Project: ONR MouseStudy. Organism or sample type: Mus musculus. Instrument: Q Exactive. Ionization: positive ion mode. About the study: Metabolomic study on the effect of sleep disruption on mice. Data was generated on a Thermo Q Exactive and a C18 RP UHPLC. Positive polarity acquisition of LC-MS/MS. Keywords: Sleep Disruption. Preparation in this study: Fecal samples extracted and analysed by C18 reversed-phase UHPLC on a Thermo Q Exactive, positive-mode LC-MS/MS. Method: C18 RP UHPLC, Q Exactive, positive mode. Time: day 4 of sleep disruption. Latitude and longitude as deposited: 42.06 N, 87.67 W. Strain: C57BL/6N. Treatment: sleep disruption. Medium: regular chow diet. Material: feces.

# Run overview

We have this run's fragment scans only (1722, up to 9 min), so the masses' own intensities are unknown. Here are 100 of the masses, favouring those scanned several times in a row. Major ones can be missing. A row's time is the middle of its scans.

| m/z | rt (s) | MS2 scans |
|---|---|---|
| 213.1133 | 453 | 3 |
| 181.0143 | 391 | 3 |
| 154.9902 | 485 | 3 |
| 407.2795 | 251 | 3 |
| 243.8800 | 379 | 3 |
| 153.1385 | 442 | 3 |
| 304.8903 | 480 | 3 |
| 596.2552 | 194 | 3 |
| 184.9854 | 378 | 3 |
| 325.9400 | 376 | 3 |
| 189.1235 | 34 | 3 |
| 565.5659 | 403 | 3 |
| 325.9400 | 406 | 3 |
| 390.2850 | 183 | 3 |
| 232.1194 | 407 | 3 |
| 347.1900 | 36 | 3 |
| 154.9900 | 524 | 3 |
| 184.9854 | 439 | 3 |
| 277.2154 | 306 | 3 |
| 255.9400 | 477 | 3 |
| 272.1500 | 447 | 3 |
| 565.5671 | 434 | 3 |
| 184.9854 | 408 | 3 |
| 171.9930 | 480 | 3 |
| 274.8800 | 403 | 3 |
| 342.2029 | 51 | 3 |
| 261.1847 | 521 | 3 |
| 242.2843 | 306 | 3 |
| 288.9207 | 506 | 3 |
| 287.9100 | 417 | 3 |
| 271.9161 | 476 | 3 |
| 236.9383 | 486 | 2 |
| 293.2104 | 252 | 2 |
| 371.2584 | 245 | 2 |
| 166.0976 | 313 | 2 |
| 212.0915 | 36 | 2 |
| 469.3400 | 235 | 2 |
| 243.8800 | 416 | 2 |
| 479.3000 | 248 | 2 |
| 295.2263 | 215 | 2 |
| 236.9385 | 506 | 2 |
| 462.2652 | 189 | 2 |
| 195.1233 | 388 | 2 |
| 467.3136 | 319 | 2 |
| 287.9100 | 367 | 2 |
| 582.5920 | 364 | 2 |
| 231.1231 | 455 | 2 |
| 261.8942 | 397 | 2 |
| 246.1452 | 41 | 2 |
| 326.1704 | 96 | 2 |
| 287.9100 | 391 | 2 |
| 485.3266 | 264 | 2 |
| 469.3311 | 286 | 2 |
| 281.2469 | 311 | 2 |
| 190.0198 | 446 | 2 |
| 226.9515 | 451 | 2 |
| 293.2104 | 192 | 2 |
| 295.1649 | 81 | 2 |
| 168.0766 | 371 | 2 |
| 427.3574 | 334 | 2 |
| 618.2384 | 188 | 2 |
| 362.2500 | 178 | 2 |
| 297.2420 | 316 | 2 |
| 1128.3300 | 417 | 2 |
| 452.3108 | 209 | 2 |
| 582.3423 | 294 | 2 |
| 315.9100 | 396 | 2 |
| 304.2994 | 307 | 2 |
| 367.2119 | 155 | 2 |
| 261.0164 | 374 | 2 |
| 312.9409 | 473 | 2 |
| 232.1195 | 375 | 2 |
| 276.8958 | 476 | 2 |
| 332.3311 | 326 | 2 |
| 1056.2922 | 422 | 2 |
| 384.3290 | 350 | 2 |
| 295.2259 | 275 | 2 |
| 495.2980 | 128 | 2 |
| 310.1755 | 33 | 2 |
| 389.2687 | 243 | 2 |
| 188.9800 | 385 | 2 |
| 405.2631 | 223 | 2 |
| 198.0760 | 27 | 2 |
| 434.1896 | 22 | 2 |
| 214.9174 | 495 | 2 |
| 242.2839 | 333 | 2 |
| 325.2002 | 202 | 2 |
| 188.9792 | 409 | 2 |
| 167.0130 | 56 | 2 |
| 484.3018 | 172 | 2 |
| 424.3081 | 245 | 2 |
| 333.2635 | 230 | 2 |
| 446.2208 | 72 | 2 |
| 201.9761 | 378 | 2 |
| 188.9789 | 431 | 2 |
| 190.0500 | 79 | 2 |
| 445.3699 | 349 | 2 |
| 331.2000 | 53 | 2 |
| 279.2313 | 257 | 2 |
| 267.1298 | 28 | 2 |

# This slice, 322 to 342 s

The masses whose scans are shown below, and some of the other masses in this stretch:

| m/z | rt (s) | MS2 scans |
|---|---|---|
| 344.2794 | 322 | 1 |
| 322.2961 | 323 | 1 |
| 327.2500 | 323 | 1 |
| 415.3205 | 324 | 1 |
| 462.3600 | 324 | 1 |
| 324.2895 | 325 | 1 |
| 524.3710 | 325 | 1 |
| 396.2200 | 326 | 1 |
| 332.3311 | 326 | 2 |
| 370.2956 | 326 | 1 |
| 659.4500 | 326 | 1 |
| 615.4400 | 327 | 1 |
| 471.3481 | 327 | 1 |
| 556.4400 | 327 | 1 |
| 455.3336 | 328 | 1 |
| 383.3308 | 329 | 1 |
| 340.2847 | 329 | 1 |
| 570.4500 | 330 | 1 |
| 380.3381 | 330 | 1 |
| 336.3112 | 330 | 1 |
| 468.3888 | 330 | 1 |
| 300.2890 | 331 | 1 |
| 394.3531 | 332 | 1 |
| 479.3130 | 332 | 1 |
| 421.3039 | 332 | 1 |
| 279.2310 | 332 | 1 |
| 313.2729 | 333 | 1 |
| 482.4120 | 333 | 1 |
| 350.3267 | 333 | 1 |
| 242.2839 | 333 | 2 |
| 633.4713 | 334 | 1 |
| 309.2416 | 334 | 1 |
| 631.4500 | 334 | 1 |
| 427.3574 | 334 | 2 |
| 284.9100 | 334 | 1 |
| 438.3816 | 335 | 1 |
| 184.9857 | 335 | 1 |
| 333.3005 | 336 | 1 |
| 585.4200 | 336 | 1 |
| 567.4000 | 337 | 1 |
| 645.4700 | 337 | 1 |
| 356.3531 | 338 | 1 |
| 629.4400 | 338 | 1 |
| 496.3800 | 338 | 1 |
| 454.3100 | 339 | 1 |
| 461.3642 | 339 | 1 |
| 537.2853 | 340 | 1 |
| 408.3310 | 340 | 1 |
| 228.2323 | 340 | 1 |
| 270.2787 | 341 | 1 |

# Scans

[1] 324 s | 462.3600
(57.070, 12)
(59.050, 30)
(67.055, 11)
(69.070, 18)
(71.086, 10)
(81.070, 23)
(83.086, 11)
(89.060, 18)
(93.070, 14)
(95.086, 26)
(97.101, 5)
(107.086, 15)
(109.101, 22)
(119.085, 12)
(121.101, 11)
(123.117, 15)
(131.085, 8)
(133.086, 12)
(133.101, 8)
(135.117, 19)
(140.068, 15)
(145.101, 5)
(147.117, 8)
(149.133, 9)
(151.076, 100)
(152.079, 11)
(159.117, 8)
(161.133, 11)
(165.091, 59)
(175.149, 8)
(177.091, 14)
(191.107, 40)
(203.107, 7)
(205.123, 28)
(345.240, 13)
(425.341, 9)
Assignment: C28H48NO4+; most likely C28H44O4 as [M+NH4]+. No structure assigned. Confidence 0.92. Likely class: Prenol lipids.
Ranked candidates for C28H44O4 [M+NH4]+:
COc1cc(C)c(O)c(CC=C(C)CCC=C(C)CCC(O)C(C)(O)CCC=C(C)C)c1 (0.09)
COc1cc(C)c(O)c(CC=C(C)CC(O)C=C(C)CCC=C(C)C(O)CCC(C)C)c1 (0.05)
CC(=CCCC1(C)CCc2cc(O)c(C)c(C)c2O1)CCC=C(C)CCC(O)C(C)(C)O (in silico) (0.05)
none of these (0.81)

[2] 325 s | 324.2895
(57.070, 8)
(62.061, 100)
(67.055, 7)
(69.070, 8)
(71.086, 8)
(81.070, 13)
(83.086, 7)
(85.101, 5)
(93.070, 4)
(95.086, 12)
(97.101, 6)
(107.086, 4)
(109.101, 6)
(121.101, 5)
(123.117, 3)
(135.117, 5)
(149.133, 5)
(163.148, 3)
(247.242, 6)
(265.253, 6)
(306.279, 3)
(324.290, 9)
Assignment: Peaks explained: 95.086 C7H11+, 81.070 C6H9+, 62.061 C2H8NO+. Tentatively the lipid NAE 18:2 (C20H37NO2, [M+H]+). Confidence 0.68.

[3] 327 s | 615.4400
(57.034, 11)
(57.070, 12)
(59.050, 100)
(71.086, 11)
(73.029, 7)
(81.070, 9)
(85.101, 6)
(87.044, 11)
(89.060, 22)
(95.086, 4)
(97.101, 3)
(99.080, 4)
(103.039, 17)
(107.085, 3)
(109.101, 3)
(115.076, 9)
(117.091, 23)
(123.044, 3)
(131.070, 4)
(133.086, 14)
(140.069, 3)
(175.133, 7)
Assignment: Small ions: 103.039 C4H7O3+, 89.060 C4H9O2+, 87.044 C4H7O2+, 59.050 C3H7O+, 57.070 C4H9+. Possible markers: 89.060 (polyethylene glycol unit). No formula scored well. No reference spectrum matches.

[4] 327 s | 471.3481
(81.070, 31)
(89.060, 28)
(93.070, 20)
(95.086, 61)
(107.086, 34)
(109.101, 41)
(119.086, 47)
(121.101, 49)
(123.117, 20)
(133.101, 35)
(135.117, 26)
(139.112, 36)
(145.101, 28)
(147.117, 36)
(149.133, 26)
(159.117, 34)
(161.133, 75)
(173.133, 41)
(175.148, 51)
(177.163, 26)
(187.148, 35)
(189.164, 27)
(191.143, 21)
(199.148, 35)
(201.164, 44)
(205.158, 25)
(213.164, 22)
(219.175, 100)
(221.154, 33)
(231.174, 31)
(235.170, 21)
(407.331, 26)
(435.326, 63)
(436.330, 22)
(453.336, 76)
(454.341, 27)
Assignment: Fragment formulas: 453.336 C30H45O3+, 435.326 C30H43O2+, 219.175 C15H23O+, 161.133 C12H17+. [M+H]+ of C30H46O4; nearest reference C=C(C)C1CCC2(C(=O)O)CCC3(C)C(CCC4C5(C)CCC(=O)C(C)(C)C5C(O)CC43C)C12, or a close isomer. Compound class: Lipids and lipid-like molecules > Prenol lipids.

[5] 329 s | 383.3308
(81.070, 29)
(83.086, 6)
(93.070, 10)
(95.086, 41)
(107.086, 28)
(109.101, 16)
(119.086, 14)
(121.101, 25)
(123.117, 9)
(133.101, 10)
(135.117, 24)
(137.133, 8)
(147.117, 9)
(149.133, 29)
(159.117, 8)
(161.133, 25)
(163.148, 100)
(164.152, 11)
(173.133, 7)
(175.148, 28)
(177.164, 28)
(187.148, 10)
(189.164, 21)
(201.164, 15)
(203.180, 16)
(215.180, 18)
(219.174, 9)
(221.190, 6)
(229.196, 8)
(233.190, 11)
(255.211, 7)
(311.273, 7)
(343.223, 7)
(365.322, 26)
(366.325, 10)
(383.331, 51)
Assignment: The ion is C27H43O+. Confidence 1.00. Likely class: Steroids and steroid derivatives.

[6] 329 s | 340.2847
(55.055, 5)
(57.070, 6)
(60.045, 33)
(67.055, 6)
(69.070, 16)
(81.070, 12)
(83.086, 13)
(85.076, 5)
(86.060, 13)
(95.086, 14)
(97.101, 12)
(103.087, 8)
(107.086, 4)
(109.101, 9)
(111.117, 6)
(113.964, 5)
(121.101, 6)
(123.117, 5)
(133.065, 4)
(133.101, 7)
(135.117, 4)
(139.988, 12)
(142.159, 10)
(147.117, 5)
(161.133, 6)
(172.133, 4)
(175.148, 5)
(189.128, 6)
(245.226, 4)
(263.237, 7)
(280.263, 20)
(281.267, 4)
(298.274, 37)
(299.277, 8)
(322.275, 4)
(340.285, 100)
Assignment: Peaks explained: 298.274 C18H36NO2+, 60.045 C2H6NO+. C20H38NO3+; most likely C20H37NO3 as [M+H]+. No structure assigned. Confidence 0.78. Likely class: Fatty Acyls.

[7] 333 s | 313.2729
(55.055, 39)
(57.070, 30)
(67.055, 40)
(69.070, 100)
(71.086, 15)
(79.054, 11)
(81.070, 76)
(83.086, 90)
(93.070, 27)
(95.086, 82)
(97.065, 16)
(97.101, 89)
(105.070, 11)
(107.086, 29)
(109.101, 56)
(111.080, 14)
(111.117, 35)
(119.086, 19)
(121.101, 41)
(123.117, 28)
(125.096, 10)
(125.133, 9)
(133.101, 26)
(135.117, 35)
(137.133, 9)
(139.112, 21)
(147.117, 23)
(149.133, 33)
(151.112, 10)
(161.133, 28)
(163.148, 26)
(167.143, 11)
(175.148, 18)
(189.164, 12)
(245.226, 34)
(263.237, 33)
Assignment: Assigned product ions: 97.101 C7H13+, 95.086 C7H11+, 83.086 C6H11+, 69.070 C5H9+. The ion is C19H37O3+. Confidence 1.00. Likely class: Fatty Acyls.

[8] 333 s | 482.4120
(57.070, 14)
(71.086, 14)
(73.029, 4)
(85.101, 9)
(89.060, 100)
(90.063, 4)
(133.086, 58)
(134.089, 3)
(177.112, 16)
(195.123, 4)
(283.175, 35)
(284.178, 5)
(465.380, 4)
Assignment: Small ions: 89.060 C4H9O2+, 85.101 C6H13+, 71.086 C5H11+, 57.070 C4H9+. Possible markers: 89.060 (polyethylene glycol unit). No formula scored well. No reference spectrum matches.

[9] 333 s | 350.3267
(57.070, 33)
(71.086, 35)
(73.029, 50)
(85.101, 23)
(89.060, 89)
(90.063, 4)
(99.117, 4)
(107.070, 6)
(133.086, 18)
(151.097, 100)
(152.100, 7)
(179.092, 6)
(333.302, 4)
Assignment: [M+NH4]+ of C19H40O4; a weak lead is 2-[2-(2-tridecoxyethoxy)ethoxy]ethanol, CCCCCCCCCCCCCOCCOCCOCCO or something close to it. Confidence 0.64. Likely class: Organooxygen compounds.

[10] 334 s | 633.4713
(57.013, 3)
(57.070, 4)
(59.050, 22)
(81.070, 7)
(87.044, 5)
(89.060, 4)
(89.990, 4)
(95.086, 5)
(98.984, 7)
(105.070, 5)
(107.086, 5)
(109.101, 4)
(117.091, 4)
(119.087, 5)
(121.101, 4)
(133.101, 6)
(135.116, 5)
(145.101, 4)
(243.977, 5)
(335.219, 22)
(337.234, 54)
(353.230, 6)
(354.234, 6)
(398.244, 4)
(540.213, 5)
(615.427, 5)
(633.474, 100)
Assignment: Best ion formula, uncertain: C36H66NaO7+. This scan alone may not settle the call. Confidence 0.88.

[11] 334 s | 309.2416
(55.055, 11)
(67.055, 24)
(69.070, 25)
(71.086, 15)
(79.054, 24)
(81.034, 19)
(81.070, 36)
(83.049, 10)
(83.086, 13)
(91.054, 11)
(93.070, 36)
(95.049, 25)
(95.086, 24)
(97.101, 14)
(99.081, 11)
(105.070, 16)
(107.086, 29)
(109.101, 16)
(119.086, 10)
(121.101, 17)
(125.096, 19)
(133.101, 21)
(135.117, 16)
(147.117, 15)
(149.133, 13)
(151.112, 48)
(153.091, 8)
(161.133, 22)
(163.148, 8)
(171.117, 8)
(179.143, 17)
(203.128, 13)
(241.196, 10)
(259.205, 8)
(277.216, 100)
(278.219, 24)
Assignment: Losses from the precursor: CH4O to 277.216. Probably FA 18:3;O methyl ester, C19H32O3, as [M+H]+. Confidence 0.75.

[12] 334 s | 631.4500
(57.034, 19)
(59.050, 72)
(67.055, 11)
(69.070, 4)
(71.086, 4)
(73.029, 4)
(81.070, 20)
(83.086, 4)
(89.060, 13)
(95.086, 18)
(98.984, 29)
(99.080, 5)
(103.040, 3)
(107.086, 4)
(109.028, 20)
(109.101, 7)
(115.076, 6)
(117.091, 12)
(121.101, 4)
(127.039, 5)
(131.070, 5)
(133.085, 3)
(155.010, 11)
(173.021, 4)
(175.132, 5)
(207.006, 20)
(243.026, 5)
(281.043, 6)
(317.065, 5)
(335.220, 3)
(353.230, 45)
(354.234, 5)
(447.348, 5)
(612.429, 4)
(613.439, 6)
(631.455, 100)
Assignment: C36H64NaO7+; most likely C36H64O7 as [M+Na]+. No structure assigned. This scan alone may not settle the call. Confidence 0.70.

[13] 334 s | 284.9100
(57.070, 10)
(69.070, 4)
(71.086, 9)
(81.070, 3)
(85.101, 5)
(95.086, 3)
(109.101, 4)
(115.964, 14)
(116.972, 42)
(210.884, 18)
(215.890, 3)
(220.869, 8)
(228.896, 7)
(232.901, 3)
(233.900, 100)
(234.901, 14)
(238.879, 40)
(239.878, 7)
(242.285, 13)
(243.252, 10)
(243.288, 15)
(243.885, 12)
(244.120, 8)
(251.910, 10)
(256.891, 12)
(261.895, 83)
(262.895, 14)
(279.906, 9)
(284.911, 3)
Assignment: Reads as inorganic or metal-containing ion. Confidence 0.80.

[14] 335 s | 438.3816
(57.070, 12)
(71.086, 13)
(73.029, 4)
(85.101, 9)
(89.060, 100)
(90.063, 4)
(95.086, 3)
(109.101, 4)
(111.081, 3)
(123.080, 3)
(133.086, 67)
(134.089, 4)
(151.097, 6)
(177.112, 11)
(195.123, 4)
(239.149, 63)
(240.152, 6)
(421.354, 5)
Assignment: C23H52NO6+; most likely C23H48O6 as [M+NH4]+. No structure assigned. Confidence 0.89. Likely class: Organooxygen compounds.
Ranked candidates for C23H48O6 [M+NH4]+:
2-[2-[2-[2-(2-tridecoxyethoxy)ethoxy]ethoxy]ethoxy]ethanol, CCCCCCCCCCCCCOCCOCCOCCOCCOCCO (0.13)
CCCCCCCCCCCC(C)OCCOCCOCCOCCOCCO (in silico) (0.08)
CCCCCCCC(CCCCC)OCCOCCOCCOCCOCCO (0.03)
none of these (0.76)

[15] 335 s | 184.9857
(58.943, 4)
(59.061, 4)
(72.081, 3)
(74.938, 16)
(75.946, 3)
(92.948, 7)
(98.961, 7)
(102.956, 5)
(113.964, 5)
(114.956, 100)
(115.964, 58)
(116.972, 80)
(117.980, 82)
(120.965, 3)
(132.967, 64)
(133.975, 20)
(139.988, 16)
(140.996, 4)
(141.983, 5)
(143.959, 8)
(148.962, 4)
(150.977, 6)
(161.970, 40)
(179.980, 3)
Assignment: Reads as inorganic or metal-containing ion. Confidence 0.80.

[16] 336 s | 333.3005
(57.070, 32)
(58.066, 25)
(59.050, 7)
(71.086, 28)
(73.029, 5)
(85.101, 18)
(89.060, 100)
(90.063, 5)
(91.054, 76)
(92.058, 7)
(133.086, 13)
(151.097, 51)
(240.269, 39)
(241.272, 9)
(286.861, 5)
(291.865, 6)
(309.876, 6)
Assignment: Elutes with scan 9, and the two masses fit one molecule, C19H40O4, as [M+NH4]+ there and [M+H]+ here. [M+H]+ of C19H40O4; a weak lead is 2-[2-(2-tridecoxyethoxy)ethoxy]ethanol, CCCCCCCCCCCCCOCCOCCOCCO or something close to it. Confidence 0.55. Likely class: Organooxygen compounds.

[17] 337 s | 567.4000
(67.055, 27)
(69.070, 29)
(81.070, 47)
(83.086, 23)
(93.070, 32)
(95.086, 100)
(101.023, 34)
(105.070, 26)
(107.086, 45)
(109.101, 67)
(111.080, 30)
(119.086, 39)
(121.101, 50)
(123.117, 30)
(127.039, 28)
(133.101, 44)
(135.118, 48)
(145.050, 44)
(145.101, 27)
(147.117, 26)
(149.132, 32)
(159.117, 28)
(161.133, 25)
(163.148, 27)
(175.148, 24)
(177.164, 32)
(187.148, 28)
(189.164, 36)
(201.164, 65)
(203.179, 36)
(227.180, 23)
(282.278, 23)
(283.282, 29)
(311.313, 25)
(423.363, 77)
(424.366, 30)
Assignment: The ion is C36H55O5+. Confidence 0.97. Likely class: Prenol lipids.

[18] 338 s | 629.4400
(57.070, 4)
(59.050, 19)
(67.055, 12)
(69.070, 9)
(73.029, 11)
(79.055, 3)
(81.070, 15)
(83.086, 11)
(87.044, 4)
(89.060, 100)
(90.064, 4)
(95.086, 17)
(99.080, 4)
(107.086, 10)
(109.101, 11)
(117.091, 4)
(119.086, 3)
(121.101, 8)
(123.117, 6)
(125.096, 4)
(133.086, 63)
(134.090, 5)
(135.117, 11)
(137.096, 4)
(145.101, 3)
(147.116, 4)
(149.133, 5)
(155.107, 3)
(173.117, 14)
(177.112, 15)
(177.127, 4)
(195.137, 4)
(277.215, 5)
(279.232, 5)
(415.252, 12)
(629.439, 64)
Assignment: Small ions: 95.086 C7H11+, 89.060 C4H9O2+, 81.070 C6H9+, 67.055 C5H7+, 59.050 C3H7O+. Possible markers: 89.060 (polyethylene glycol unit). No formula scored well. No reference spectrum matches.

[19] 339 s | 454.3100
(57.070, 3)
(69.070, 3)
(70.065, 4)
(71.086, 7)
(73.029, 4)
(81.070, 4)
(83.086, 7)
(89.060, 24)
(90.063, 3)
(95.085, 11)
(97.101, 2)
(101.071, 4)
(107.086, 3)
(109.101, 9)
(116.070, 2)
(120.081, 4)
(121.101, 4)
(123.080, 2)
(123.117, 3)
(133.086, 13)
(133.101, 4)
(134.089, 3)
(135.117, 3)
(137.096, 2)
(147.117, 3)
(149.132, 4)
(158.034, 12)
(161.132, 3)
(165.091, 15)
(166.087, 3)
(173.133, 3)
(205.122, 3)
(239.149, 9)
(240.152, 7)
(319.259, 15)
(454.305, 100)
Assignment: Small ions: 109.101 C8H13+, 95.085 C7H11+, 89.060 C4H9O2+, 83.086 C6H11+, 71.086 C5H11+. Possible markers: 89.060 (polyethylene glycol unit). No formula scored well. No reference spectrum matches.

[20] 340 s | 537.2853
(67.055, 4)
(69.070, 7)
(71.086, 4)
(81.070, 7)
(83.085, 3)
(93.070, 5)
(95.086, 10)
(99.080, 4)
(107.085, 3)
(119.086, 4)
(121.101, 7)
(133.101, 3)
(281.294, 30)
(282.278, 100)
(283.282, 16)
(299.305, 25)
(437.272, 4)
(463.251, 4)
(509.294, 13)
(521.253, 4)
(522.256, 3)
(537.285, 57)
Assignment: Assigned product ions: 509.294 C32H37N4O2+, 121.101 C9H13+, 95.086 C7H11+, 93.070 C7H9+, 81.070 C6H9+, 69.070 C5H9+. C33H37N4O3+; most likely C33H36N4O3 as [M+H]+. No structure assigned.

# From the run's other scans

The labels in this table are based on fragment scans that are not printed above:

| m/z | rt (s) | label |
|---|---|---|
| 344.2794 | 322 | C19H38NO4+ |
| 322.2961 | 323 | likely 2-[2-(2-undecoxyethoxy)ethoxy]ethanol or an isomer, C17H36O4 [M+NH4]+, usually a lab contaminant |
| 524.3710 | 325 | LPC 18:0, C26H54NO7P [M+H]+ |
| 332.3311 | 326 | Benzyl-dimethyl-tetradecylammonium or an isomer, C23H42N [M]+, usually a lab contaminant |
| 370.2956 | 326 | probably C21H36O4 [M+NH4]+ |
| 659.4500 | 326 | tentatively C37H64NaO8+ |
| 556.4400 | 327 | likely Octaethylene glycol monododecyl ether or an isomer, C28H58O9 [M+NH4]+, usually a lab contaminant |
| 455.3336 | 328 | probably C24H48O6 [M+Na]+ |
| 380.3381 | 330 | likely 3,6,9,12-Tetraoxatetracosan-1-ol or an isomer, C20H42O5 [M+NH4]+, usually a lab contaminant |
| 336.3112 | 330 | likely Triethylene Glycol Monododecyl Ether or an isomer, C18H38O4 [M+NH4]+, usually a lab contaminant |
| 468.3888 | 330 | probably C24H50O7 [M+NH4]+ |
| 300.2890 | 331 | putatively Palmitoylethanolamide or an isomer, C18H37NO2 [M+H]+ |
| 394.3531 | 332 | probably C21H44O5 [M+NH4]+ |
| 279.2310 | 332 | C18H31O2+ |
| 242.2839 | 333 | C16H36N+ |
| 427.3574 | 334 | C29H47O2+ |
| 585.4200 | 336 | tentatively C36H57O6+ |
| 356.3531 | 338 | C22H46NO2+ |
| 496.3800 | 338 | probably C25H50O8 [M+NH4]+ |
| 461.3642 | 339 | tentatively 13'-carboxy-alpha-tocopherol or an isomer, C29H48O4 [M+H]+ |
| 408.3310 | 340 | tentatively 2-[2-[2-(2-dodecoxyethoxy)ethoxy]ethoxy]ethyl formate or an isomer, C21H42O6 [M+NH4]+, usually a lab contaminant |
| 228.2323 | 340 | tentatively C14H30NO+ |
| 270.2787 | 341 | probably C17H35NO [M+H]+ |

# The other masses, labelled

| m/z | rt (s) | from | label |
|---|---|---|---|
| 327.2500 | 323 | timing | probably [M+Na]+ of the molecule that gives 322.2961 (likely 2-[2-(2-undecoxyethoxy)ethoxy]ethanol or an isomer), usually a lab contaminant |
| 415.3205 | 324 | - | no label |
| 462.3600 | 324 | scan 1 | probably C28H44O4 [M+NH4]+ |
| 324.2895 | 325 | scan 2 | tentatively NAE 18:2, C20H37NO2 [M+H]+ |
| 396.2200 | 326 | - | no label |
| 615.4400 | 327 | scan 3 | no label |
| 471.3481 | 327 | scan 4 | tentatively C=C(C)C1CCC2(C(=O)O)CCC3(C)C(CCC4C5(C)CCC(=O)C(C)(C)C5C(O)CC43C)C12 or an isomer, C30H46O4 [M+H]+ |
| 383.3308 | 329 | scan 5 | C27H43O+ |
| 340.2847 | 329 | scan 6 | probably C20H37NO3 [M+H]+ |
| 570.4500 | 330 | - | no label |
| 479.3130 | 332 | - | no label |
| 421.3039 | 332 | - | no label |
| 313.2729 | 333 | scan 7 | C19H37O3+ |
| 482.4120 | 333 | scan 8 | no label |
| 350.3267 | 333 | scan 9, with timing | probably [M+NH4]+ of the molecule that gives 333.3005 (tentatively 2-[2-(2-tridecoxyethoxy)ethoxy]ethanol or an isomer), usually a lab contaminant |
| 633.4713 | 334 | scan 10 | tentatively C36H66NaO7+ |
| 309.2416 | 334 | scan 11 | likely FA 18:3;O methyl ester, C19H32O3 [M+H]+ |
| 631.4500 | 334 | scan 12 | probably C36H64O7 [M+Na]+ |
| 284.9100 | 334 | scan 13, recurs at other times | probably an inorganic or metal-containing ion (perhaps background, or a peak's tail) |
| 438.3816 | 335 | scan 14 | probably C23H48O6 [M+NH4]+ |
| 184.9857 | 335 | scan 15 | probably an inorganic or metal-containing ion |
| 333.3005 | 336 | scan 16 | tentatively 2-[2-(2-tridecoxyethoxy)ethoxy]ethanol or an isomer, C19H40O4 [M+H]+, usually a lab contaminant |
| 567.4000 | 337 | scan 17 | C36H55O5+ |
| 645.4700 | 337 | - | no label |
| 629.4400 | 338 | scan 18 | no label |
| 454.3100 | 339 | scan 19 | no label |
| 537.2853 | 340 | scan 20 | probably C33H36N4O3 [M+H]+ |

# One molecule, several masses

- At 323 s, 2 masses probably come from one molecule, likely 2-[2-(2-undecoxyethoxy)ethoxy]ethanol or an isomer (C17H36O4), usually a lab contaminant: 322.2961 [M+NH4]+ and 327.2500 [M+Na]+.
- At 336 s, 2 masses probably come from one molecule, tentatively 2-[2-(2-tridecoxyethoxy)ethoxy]ethanol or an isomer (C19H40O4), usually a lab contaminant: 333.3005 [M+H]+ and 350.3267 [M+NH4]+.